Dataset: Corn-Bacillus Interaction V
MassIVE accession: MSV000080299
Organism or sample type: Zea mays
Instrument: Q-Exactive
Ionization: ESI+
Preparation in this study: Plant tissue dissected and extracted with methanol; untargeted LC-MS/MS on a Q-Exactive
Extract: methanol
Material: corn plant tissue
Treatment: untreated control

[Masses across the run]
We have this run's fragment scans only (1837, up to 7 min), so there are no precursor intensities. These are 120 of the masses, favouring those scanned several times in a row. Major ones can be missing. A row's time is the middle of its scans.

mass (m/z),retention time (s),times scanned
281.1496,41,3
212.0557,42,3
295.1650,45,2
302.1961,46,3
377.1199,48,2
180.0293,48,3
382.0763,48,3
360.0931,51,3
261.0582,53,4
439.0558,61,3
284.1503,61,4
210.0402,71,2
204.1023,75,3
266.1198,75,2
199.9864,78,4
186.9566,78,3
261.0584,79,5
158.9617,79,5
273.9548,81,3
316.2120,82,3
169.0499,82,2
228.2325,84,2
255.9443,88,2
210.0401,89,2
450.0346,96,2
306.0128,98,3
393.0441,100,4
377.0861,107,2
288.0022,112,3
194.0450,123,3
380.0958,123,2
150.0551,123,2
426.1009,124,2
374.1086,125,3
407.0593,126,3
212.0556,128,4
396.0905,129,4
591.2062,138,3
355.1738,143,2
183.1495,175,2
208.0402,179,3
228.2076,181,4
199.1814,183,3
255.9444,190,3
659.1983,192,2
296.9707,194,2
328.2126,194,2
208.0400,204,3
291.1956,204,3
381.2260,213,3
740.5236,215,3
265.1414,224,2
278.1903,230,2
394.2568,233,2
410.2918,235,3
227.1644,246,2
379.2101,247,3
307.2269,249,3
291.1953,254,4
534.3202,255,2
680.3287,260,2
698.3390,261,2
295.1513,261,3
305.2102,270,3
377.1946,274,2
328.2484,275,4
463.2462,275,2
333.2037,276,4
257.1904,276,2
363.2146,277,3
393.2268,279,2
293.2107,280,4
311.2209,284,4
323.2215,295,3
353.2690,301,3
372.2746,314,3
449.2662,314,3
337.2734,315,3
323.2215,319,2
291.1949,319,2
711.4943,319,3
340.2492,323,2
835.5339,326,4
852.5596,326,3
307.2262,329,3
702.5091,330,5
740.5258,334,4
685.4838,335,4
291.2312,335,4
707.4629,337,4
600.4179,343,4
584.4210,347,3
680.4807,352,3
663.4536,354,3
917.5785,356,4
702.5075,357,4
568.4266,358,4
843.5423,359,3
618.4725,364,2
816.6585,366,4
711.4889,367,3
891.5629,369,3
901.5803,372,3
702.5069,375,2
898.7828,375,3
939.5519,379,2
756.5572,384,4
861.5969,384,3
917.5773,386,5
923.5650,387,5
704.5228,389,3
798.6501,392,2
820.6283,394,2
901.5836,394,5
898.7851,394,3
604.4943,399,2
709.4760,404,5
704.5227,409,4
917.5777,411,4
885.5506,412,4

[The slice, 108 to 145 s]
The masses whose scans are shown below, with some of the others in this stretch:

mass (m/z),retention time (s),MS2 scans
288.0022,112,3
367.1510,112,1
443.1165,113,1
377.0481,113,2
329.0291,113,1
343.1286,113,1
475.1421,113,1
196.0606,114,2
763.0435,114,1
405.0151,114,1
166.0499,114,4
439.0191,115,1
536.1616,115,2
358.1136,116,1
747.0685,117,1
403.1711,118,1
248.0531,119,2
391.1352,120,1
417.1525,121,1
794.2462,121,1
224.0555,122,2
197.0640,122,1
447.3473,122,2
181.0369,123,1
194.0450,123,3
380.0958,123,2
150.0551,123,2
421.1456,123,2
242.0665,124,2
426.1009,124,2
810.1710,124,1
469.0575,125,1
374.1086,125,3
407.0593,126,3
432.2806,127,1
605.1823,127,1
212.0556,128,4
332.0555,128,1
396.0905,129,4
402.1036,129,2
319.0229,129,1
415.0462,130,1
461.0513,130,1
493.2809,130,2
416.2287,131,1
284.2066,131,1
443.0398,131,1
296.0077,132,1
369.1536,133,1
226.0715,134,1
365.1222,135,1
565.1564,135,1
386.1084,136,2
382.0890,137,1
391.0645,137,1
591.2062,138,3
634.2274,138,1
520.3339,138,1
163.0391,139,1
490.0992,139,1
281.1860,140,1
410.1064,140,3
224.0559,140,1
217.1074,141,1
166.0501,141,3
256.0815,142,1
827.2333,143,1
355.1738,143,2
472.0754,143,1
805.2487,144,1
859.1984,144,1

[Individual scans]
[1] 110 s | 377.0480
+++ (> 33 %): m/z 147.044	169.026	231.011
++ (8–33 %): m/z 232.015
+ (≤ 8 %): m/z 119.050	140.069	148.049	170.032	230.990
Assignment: Tentatively O=C(O)CC(O)(C(=O)O)C(OC(=O)C=Cc1ccc(O)cc1)C(=O)O (C15H14O10, [M+Na]+).
Structure candidates for C15H14O10 [M+Na]+, most likely first:
- O=C(O)CC(O)(C(=O)O)C(OC(=O)C=Cc1ccc(O)cc1)C(=O)O 61%
- none of these 39%
Assigned peaks:
- 147.044 C9H7O2+
- 169.026 C9H6NaO2+
- 231.011 C6H8NaO8+ (C9H6O2 lost)

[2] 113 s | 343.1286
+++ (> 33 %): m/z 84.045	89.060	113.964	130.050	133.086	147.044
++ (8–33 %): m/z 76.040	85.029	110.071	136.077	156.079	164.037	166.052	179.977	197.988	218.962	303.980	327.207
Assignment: Low-mass fragments fit 130.050 C5H8NO3+, 89.060 C4H9O2+, 85.029 C4H5O2+, 84.045 C4H6NO+, 76.040 C2H6NO2+. Commonly read as 89.060 (polyethylene glycol unit), 84.045 (glutamate or glutamine fragment), though other structures fit.

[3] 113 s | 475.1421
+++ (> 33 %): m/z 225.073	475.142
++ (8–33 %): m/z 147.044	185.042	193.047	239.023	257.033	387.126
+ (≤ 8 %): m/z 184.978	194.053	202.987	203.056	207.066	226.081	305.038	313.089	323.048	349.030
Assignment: Tentative composition C18H28NaO13+.
Assigned peaks:
- 147.044 C9H7O2+
- 185.042 C6H10NaO5+
- 193.047 C8H10NaO4+
- 203.056 C8H11O6+
- 207.066 C11H11O4+
- 225.073 C9H14NaO5+
- 313.089 C12H18NaO8+ (C6H10O5 lost)
- 475.142 C18H28NaO13+ precursor

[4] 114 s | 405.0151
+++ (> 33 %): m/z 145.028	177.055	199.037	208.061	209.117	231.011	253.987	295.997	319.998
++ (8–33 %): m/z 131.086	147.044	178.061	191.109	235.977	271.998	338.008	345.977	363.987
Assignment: Likely calcium adduct ion: CaC11H15N3O9S+.

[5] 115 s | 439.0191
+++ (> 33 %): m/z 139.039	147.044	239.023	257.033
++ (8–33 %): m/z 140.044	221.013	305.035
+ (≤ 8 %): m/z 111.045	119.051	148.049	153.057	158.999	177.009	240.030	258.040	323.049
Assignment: Tentative formulas, best first: C11H17N2NaO11PS+ 0.20.

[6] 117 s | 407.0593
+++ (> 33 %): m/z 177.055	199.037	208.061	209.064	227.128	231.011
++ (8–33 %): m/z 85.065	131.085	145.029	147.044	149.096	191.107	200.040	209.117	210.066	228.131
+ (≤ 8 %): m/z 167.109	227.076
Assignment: Tentatively 2-Feruloylhydroxycitric acid, COc1cc(C=CC(=O)OC(C(=O)O)C(O)(CC(=O)O)C(=O)O)ccc1O or a related isomer (C16H16O11, [M+Na]+).
Structure candidates for C16H16O11 [M+Na]+, most likely first:
- 2-Feruloylhydroxycitric acid, COc1cc(C=CC(=O)OC(C(=O)O)C(O)(CC(=O)O)C(=O)O)ccc1O 38%
- none of these 62%
Assigned peaks:
- 85.065 C5H9O+
- 131.085 C10H11+
- 145.029 C9H5O2+
- 147.044 C9H7O2+
- 149.096 C10H13O+
- 177.055 C10H9O3+
- 191.107 C12H15O2+
- 199.037 C10H8NaO3+
- 231.011 C6H8NaO8+ (C10H8O3 lost)

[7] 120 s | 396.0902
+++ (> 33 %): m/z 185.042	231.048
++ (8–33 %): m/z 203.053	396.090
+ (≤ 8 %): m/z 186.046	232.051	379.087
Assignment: Likely DIMBOA + O-Hex, COc1ccc2c(c1)OC(OC1OC(CO)C(O)C(O)C1O)C(=O)N2O or a close isomer (C15H19NO10, [M+Na]+).
Assigned peaks:
- 185.042 C6H10NaO5+
- 203.053 C6H12NaO6+ (C9H7NO4 lost)
- 231.048 C7H12NaO7+ (C8H7NO3 lost)
- 396.090 C15H19NNaO10+ precursor

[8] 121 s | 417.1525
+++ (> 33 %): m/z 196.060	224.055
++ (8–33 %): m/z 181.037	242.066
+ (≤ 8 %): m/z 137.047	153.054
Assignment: Tentative formulas, best first: C17H25N2O10+ 0.09.

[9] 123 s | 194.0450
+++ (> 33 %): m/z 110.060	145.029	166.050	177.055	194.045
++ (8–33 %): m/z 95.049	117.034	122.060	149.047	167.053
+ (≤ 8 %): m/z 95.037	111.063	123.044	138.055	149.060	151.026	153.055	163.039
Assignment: Ion formula C9H8NO4+; adduct and structure open. Possibly formed in the source.
Assigned peaks:
- 95.049 C6H7O+ (C3HNO3 lost)
- 110.060 C6H8NO+ (C3O3 lost)
- 117.034 C8H5O+ (CH3NO3 lost)
- 122.060 C7H8NO+ (C2O3 lost)
- 123.044 C7H7O2+ (C2HNO2 lost)
- 138.055 C7H8NO2+ (C2O2 lost)
- 149.047 C8H7NO2+•
- 166.050 C8H8NO3+ (CO lost)
- 194.045 C9H8NO4+ precursor

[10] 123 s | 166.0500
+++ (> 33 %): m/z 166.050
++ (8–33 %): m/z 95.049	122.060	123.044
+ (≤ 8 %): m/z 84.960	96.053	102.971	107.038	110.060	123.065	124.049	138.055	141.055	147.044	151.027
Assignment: Level 3: C8H7NO3 | [M+H]+ | Coixol or isomer | COc1ccc2[nH]c(=O)oc2c1. Belongs to Organoheterocyclic compounds > Benzoxazoles.
Assigned peaks:
- 95.049 C6H7O+ (C2HNO2 lost)
- 110.060 C6H8NO+ (C2O2 lost)
- 122.060 C7H8NO+ (CO2 lost)
- 123.044 C7H7O2+ (HNCO lost)
- 138.055 C7H8NO2+ (CO lost)
- 151.027 C7H5NO3+•
- 166.050 C8H8NO3+ precursor

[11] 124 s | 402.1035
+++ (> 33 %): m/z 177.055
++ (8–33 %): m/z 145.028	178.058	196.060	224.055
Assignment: Comes out with scan 6, and together they fit one molecule, C16H16O11, as [M+Na]+ there and [M+NH4]+ here. The ion is then C16H20NO11+.
Assigned peaks:
- 145.028 C9H5O2+
- 177.055 C10H9O3+
- 196.060 C9H10NO4+
- 224.055 C10H10NO5+ (C6H10O6 lost)

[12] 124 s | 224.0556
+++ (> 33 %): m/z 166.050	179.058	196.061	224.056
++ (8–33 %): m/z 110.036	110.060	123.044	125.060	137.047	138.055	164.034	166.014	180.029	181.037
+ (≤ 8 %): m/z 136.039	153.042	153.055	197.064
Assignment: Ion formula C10H10NO5+; adduct and structure open.
Assigned peaks:
- 110.036 C6H6O2+•
- 110.060 C6H8NO+ (C4H2O4 lost)
- 123.044 C7H7O2+ (C3H3NO3 lost)
- 125.060 C7H9O2+ (C3HNO3 lost)
- 136.039 C7H6NO2+ (C3H4O3 lost)
- 137.047 C7H7NO2+•
- 138.055 C7H8NO2+ (C3H2O3 lost)
- 153.042 C7H7NO3+•
- 153.055 C8H9O3+ (C2HNO2 lost)
- 164.034 C8H6NO3+ (C2H4O2 lost)
- 166.014 C7H4NO4+ (C3H6O lost)
- 166.050 C8H8NO3+ (C2H2O2 lost)
- 179.058 C9H9NO3+•
- 180.029 C8H6NO4+ (C2H4O lost)
- 181.037 C8H7NO4+•
- 196.061 C9H10NO4+ (CO lost)
- 224.056 C10H10NO5+ precursor

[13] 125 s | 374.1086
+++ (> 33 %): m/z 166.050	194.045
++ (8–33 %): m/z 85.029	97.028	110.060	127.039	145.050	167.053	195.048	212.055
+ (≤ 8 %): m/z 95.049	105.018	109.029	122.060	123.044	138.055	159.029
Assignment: Comes out with scan 7, and the two masses fit one molecule, C15H19NO10, as [M+Na]+ there and [M+H]+ here. Formula C15H19NO10, ion [M+H]+. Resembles DIMBOA + O-Hex (COc1ccc2c(c1)OC(OC1OC(CO)C(O)C(O)C1O)C(=O)N2O) but not peak for peak; possibly an isomer. Class: Organooxygen compounds.
Assigned peaks:
- 85.029 C4H5O2+
- 95.049 C6H7O+
- 110.060 C6H8NO+
- 122.060 C7H8NO+
- 138.055 C7H8NO2+
- 166.050 C8H8NO3+
- 194.045 C9H8NO4+ (C6H12O6 lost)
- 212.055 C9H10NO5+ (C6H10O5 lost)

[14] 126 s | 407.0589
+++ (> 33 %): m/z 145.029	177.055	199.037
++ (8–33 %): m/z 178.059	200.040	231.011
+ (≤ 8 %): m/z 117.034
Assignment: Likely formula C16H16O11 ([M+Na]+, ion C16H16NaO11+).
Structure candidates for C16H16O11 [M+Na]+, most likely first:
- 2-Feruloylhydroxycitric acid, COc1cc(C=CC(=O)OC(C(=O)O)C(O)(CC(=O)O)C(=O)O)ccc1O 45%
- none of these 55%
Assigned peaks:
- 117.034 C8H5O+
- 145.029 C9H5O2+
- 177.055 C10H9O3+
- 199.037 C10H8NaO3+
- 231.011 C6H8NaO8+ (C10H8O3 lost)

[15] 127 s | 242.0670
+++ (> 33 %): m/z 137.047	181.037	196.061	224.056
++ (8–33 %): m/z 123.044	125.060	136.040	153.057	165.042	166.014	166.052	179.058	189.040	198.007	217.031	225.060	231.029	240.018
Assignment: Likely formula C10H11NO6 ([M+H]+, ion C10H12NO6+).
Assigned peaks:
- 123.044 C7H7O2+ (C3H5NO4 lost)
- 125.060 C7H9O2+ (C3H3NO4 lost)
- 136.040 C7H6NO2+ (C3H6O4 lost)
- 137.047 C7H7NO2+•
- 165.042 C8H7NO3+•
- 166.014 C7H4NO4+ (C3H8O2 lost)
- 179.058 C9H9NO3+•
- 181.037 C8H7NO4+•
- 189.040 C7H9O6+ (C3H3N lost)
- 196.061 C9H10NO4+ (CH2O2 lost)
- 224.056 C10H10NO5+ (H2O lost)

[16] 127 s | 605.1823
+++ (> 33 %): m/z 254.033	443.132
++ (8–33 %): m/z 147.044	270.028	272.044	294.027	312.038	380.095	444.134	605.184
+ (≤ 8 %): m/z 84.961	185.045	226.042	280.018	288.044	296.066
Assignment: Likely formula C27H34O14 ([M+Na]+, ion C27H34NaO14+).
Assigned peaks:
- 147.044 C9H7O2+
- 185.045 C8H9O5+
- 443.132 C21H24NaO9+ (C6H10O5 lost)
- 605.184 C27H34NaO14+ precursor

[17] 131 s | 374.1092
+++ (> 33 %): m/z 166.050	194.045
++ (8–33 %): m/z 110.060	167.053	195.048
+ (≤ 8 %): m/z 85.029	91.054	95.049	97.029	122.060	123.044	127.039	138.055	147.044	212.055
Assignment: Comes out with scan 7, and together they fit one molecule, C15H19NO10, as [M+Na]+ there and [M+H]+ here. [M+H]+ of C15H19NO10. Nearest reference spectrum DIMBOA + O-Hex, C1(O)C(CO)OC(OC2Oc3cc(OC)ccc3N(O)C2=O)C(O)C1O; the fit is partial, so an isomer is as likely. (Organooxygen compounds).
Assigned peaks:
- 85.029 C4H5O2+
- 95.049 C6H7O+
- 110.060 C6H8NO+
- 122.060 C7H8NO+
- 138.055 C7H8NO2+
- 166.050 C8H8NO3+
- 194.045 C9H8NO4+ (C6H12O6 lost)
- 212.055 C9H10NO5+ (C6H10O5 lost)

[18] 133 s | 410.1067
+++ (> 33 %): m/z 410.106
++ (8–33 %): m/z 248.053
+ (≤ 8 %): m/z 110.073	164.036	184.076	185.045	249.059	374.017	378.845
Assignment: Likely formula C16H21NO10 ([M+Na]+, ion C16H21NNaO10+).
Assigned peaks:
- 184.076 C12H10NO+
- 185.045 C8H9O5+
- 248.053 C10H11NNaO5+ (C6H10O5 lost)
- 410.106 C16H21NNaO10+ precursor

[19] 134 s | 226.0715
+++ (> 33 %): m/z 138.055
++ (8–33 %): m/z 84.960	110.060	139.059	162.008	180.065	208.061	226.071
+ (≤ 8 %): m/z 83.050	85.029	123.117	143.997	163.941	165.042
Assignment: Likely formula C10H11NO5 ([M+H]+, ion C10H12NO5+).
Assigned peaks:
- 83.050 C5H7O+ (C5H5NO4 lost)
- 85.029 C4H5O2+ (C6H7NO3 lost)
- 110.060 C6H8NO+ (C4H4O4 lost)
- 138.055 C7H8NO2+ (C3H4O3 lost)
- 180.065 C9H10NO3+ (CH2O2 lost)
- 208.061 C10H10NO4+ (H2O lost)
- 226.071 C10H12NO5+ precursor

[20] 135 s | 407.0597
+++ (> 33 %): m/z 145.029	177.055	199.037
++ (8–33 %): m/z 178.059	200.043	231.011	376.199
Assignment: Likely formula C16H16O11 ([M+Na]+, ion C16H16NaO11+).
Structure candidates for C16H16O11 [M+Na]+, most likely first:
- 2-Feruloylhydroxycitric acid, COc1cc(C=CC(=O)OC(C(=O)O)C(O)(CC(=O)O)C(=O)O)ccc1O 45%
- none of these 55%
Assigned peaks:
- 145.029 C9H5O2+
- 177.055 C10H9O3+
- 199.037 C10H8NaO3+
- 231.011 C6H8NaO8+ (C10H8O3 lost)

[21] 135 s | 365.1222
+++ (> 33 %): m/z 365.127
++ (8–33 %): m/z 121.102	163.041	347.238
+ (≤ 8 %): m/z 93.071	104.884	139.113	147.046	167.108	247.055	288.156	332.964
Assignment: Low-mass fragments fit 121.102 C9H13+, 93.071 C7H9+.

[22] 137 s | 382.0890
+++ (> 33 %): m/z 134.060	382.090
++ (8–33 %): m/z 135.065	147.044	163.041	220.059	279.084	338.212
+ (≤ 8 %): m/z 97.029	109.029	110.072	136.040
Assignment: Tentative formulas, best first: C16H20N3O4S2+ 0.57; C15H16N3O9+ 0.21; C18H17NNaO7+ 0.08. Top candidate: [M+H]+ of C16H19N3O4S2. Under C16H20N3O4S2+: peaks explained: 147.044 C9H7O2+, 136.040 C7H6NO2+, 134.060 C8H8NO+, 110.072 C5H8N3+, 109.029 C6H5O2+, 97.029 C5H5O2+.

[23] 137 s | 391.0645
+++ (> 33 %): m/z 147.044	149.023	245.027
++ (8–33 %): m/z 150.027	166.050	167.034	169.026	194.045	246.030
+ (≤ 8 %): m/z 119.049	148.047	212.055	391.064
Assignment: Likely COC(=O)C(O)(CC(=O)O)C(OC(=O)C=Cc1ccc(O)cc1)C(=O)O or a close isomer (C16H16O10, [M+Na]+).
Structure candidates for C16H16O10 [M+Na]+, most likely first:
- COC(=O)C(O)(CC(=O)O)C(OC(=O)C=Cc1ccc(O)cc1)C(=O)O 28%
- none of these 72%
Assigned peaks:
- 119.049 C8H7O+
- 147.044 C9H7O2+
- 149.023 C8H5O3+
- 167.034 C8H7O4+
- 169.026 C9H6NaO2+
- 245.027 C7H10NaO8+ (C9H6O2 lost)
- 391.064 C16H16NaO10+ precursor

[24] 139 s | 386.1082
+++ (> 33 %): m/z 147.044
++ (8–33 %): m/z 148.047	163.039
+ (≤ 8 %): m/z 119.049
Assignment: Appears at about the same time as scan 23, and together they fit one molecule, C16H16O10, as [M+Na]+ there and [M+NH4]+ here. That would make the ion C16H20NO10+.
Structure candidates, most likely first:
- COC(=O)C(O)(CC(=O)O)C(OC(=O)C=Cc1ccc(O)cc1)C(=O)O as [M+NH4]+ 18%
- Nc1ccccc1C(=O)OC1OC(COC(=O)CC(=O)O)C(O)C(O)C1O as [M+H]+ (in silico) 13%
- none of these 69%
Assigned peaks:
- 119.049 C8H7O+
- 147.044 C9H7O2+
- 163.039 C9H7O3+

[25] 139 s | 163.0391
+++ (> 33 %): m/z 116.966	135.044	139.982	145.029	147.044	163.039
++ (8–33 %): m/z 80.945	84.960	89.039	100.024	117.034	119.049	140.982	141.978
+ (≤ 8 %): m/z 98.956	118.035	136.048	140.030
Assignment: Tentative composition C9H7O3+.

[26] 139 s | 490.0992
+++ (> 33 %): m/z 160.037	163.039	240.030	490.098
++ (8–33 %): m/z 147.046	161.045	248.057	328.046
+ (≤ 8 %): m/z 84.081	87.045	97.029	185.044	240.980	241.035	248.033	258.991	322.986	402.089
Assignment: Precursor loses C6H10O5 to 328.046. Low-mass fragments fit 87.045 C4H7O2+, 84.081 C5H10N+.

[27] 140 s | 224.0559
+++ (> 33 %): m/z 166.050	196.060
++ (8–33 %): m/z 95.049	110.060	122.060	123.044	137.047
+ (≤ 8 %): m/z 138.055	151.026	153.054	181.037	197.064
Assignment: Ion formula C10H10NO5+; adduct and structure open.
Assigned peaks:
- 95.049 C6H7O+ (C4H3NO4 lost)
- 110.060 C6H8NO+ (C4H2O4 lost)
- 122.060 C7H8NO+ (C3H2O4 lost)
- 123.044 C7H7O2+ (C3H3NO3 lost)
- 137.047 C7H7NO2+•
- 138.055 C7H8NO2+ (C3H2O3 lost)
- 153.054 C8H9O3+ (C2HNO2 lost)
- 166.050 C8H8NO3+ (C2H2O2 lost)
- 196.060 C9H10NO4+ (CO lost)

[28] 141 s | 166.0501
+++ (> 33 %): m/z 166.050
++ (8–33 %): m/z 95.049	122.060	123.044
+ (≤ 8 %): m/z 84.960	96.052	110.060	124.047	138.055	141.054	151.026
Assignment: C8H7NO3, [M+H]+: Coixol or an isomer (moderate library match). COc1ccc2[nH]c(=O)oc2c1. Compound class: Organoheterocyclic compounds > Benzoxazoles.
Assigned peaks:
- 95.049 C6H7O+ (C2HNO2 lost)
- 110.060 C6H8NO+ (C2O2 lost)
- 122.060 C7H8NO+ (CO2 lost)
- 123.044 C7H7O2+ (HNCO lost)
- 138.055 C7H8NO2+ (CO lost)
- 151.026 C7H5NO3+•
- 166.050 C8H8NO3+ precursor

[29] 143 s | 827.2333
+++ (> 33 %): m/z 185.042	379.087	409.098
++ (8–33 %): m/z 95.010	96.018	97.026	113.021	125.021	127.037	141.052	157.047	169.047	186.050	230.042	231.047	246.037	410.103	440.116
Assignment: Low-mass fragments fit 96.018 C3H2N3O+.

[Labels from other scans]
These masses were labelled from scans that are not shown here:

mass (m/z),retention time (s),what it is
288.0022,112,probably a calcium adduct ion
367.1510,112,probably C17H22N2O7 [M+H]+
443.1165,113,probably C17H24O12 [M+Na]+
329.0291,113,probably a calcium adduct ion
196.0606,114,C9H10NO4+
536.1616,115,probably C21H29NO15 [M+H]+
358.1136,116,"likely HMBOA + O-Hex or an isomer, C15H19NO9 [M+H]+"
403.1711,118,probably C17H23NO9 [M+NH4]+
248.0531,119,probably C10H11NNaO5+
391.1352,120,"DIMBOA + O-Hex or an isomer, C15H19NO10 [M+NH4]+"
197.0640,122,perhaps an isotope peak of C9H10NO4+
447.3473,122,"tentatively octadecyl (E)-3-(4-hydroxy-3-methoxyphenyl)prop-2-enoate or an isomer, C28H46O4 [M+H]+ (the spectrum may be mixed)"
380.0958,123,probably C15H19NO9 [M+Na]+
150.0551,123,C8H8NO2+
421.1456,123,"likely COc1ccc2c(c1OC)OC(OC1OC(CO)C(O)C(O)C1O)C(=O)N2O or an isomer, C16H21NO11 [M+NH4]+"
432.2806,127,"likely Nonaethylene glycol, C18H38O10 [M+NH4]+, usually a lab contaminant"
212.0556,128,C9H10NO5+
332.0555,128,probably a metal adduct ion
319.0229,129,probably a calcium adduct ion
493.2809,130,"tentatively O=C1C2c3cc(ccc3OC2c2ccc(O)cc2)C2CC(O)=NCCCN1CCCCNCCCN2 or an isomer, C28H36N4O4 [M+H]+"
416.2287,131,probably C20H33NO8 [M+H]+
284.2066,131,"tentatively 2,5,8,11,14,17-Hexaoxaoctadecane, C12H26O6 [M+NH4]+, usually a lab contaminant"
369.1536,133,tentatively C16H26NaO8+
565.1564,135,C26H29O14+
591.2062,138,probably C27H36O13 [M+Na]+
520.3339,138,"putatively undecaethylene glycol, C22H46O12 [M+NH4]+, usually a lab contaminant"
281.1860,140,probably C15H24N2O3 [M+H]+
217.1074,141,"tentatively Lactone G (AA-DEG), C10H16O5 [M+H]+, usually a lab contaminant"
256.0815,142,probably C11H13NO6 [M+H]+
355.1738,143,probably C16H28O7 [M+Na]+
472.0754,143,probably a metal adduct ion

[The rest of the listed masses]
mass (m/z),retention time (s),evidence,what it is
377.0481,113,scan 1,"tentatively O=C(O)CC(O)(C(=O)O)C(OC(=O)C=Cc1ccc(O)cc1)C(=O)O, C15H14O10 [M+Na]+"
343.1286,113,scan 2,unlabelled
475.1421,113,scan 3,tentatively C18H28NaO13+
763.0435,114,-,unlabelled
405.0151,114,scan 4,probably a calcium adduct ion
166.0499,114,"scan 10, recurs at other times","tentatively Coixol or an isomer, C8H7NO3 [M+H]+ (perhaps background, or a peak's tail)"
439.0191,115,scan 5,unlabelled
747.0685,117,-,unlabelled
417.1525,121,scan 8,unlabelled
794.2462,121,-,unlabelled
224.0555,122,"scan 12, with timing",probably [M+H-H2O]+ of the molecule that gives 242.0665 (C10H11NO6)
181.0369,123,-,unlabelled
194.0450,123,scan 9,C9H8NO4+
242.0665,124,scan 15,probably C10H11NO6 [M+H]+
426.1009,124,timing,probably [M+Na]+ of the molecule that gives 421.1456 (C16H21NO11)
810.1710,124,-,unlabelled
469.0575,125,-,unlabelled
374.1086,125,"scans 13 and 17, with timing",probably [M+H]+ of the molecule that gives 396.0905 (likely DIMBOA + O-Hex or an isomer)
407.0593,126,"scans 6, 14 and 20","tentatively 2-Feruloylhydroxycitric acid or an isomer, C16H16O11 [M+Na]+"
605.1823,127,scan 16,probably C27H34O14 [M+Na]+
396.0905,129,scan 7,"likely DIMBOA + O-Hex or an isomer, C15H19NO10 [M+Na]+"
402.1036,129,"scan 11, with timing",probably [M+NH4]+ of the molecule that gives 407.0593 (tentatively 2-Feruloylhydroxycitric acid or an isomer)
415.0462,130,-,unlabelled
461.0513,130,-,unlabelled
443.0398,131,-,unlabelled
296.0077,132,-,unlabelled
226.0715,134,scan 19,probably C10H11NO5 [M+H]+
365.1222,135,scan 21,unlabelled
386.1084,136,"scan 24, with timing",probably [M+NH4]+ of the molecule that gives 391.0645 (C16H16O10)
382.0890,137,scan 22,unlabelled
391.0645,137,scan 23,"likely COC(=O)C(O)(CC(=O)O)C(OC(=O)C=Cc1ccc(O)cc1)C(=O)O or an isomer, C16H16O10 [M+Na]+"
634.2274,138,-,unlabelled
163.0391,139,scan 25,tentatively C9H7O3+
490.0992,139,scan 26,unlabelled
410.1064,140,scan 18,probably C16H21NO10 [M+Na]+
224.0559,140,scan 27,C10H10NO5+
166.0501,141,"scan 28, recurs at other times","tentatively Coixol or an isomer, C8H7NO3 [M+H]+ (perhaps background, or a peak's tail)"
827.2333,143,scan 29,unlabelled
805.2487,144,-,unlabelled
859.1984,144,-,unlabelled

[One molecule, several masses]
- At 123 s, 2 masses probably come from one molecule, likely COc1ccc2c(c1OC)OC(OC1OC(CO)C(O)C(O)C1O)C(=O)N2O or an isomer (C16H21NO11): 421.1456 [M+NH4]+ and 426.1009 [M+Na]+.
- At 124 s, 2 masses probably come from one molecule, C10H11NO6: 242.0665 [M+H]+ and 224.0555 [M+H-H2O]+.
- At 126 s, 2 masses probably come from one molecule, tentatively 2-Feruloylhydroxycitric acid or an isomer (C16H16O11): 407.0593 [M+Na]+ and 402.1036 [M+NH4]+.
- At 129 s, 2 masses probably come from one molecule, likely DIMBOA + O-Hex or an isomer (C15H19NO10): 396.0905 [M+Na]+ and 374.1086 [M+H]+.
- At 137 s, 2 masses probably come from one molecule, likely COC(=O)C(O)(CC(=O)O)C(OC(=O)C=Cc1ccc(O)cc1)C(=O)O or an isomer (C16H16O10): 391.0645 [M+Na]+ and 386.1084 [M+NH4]+.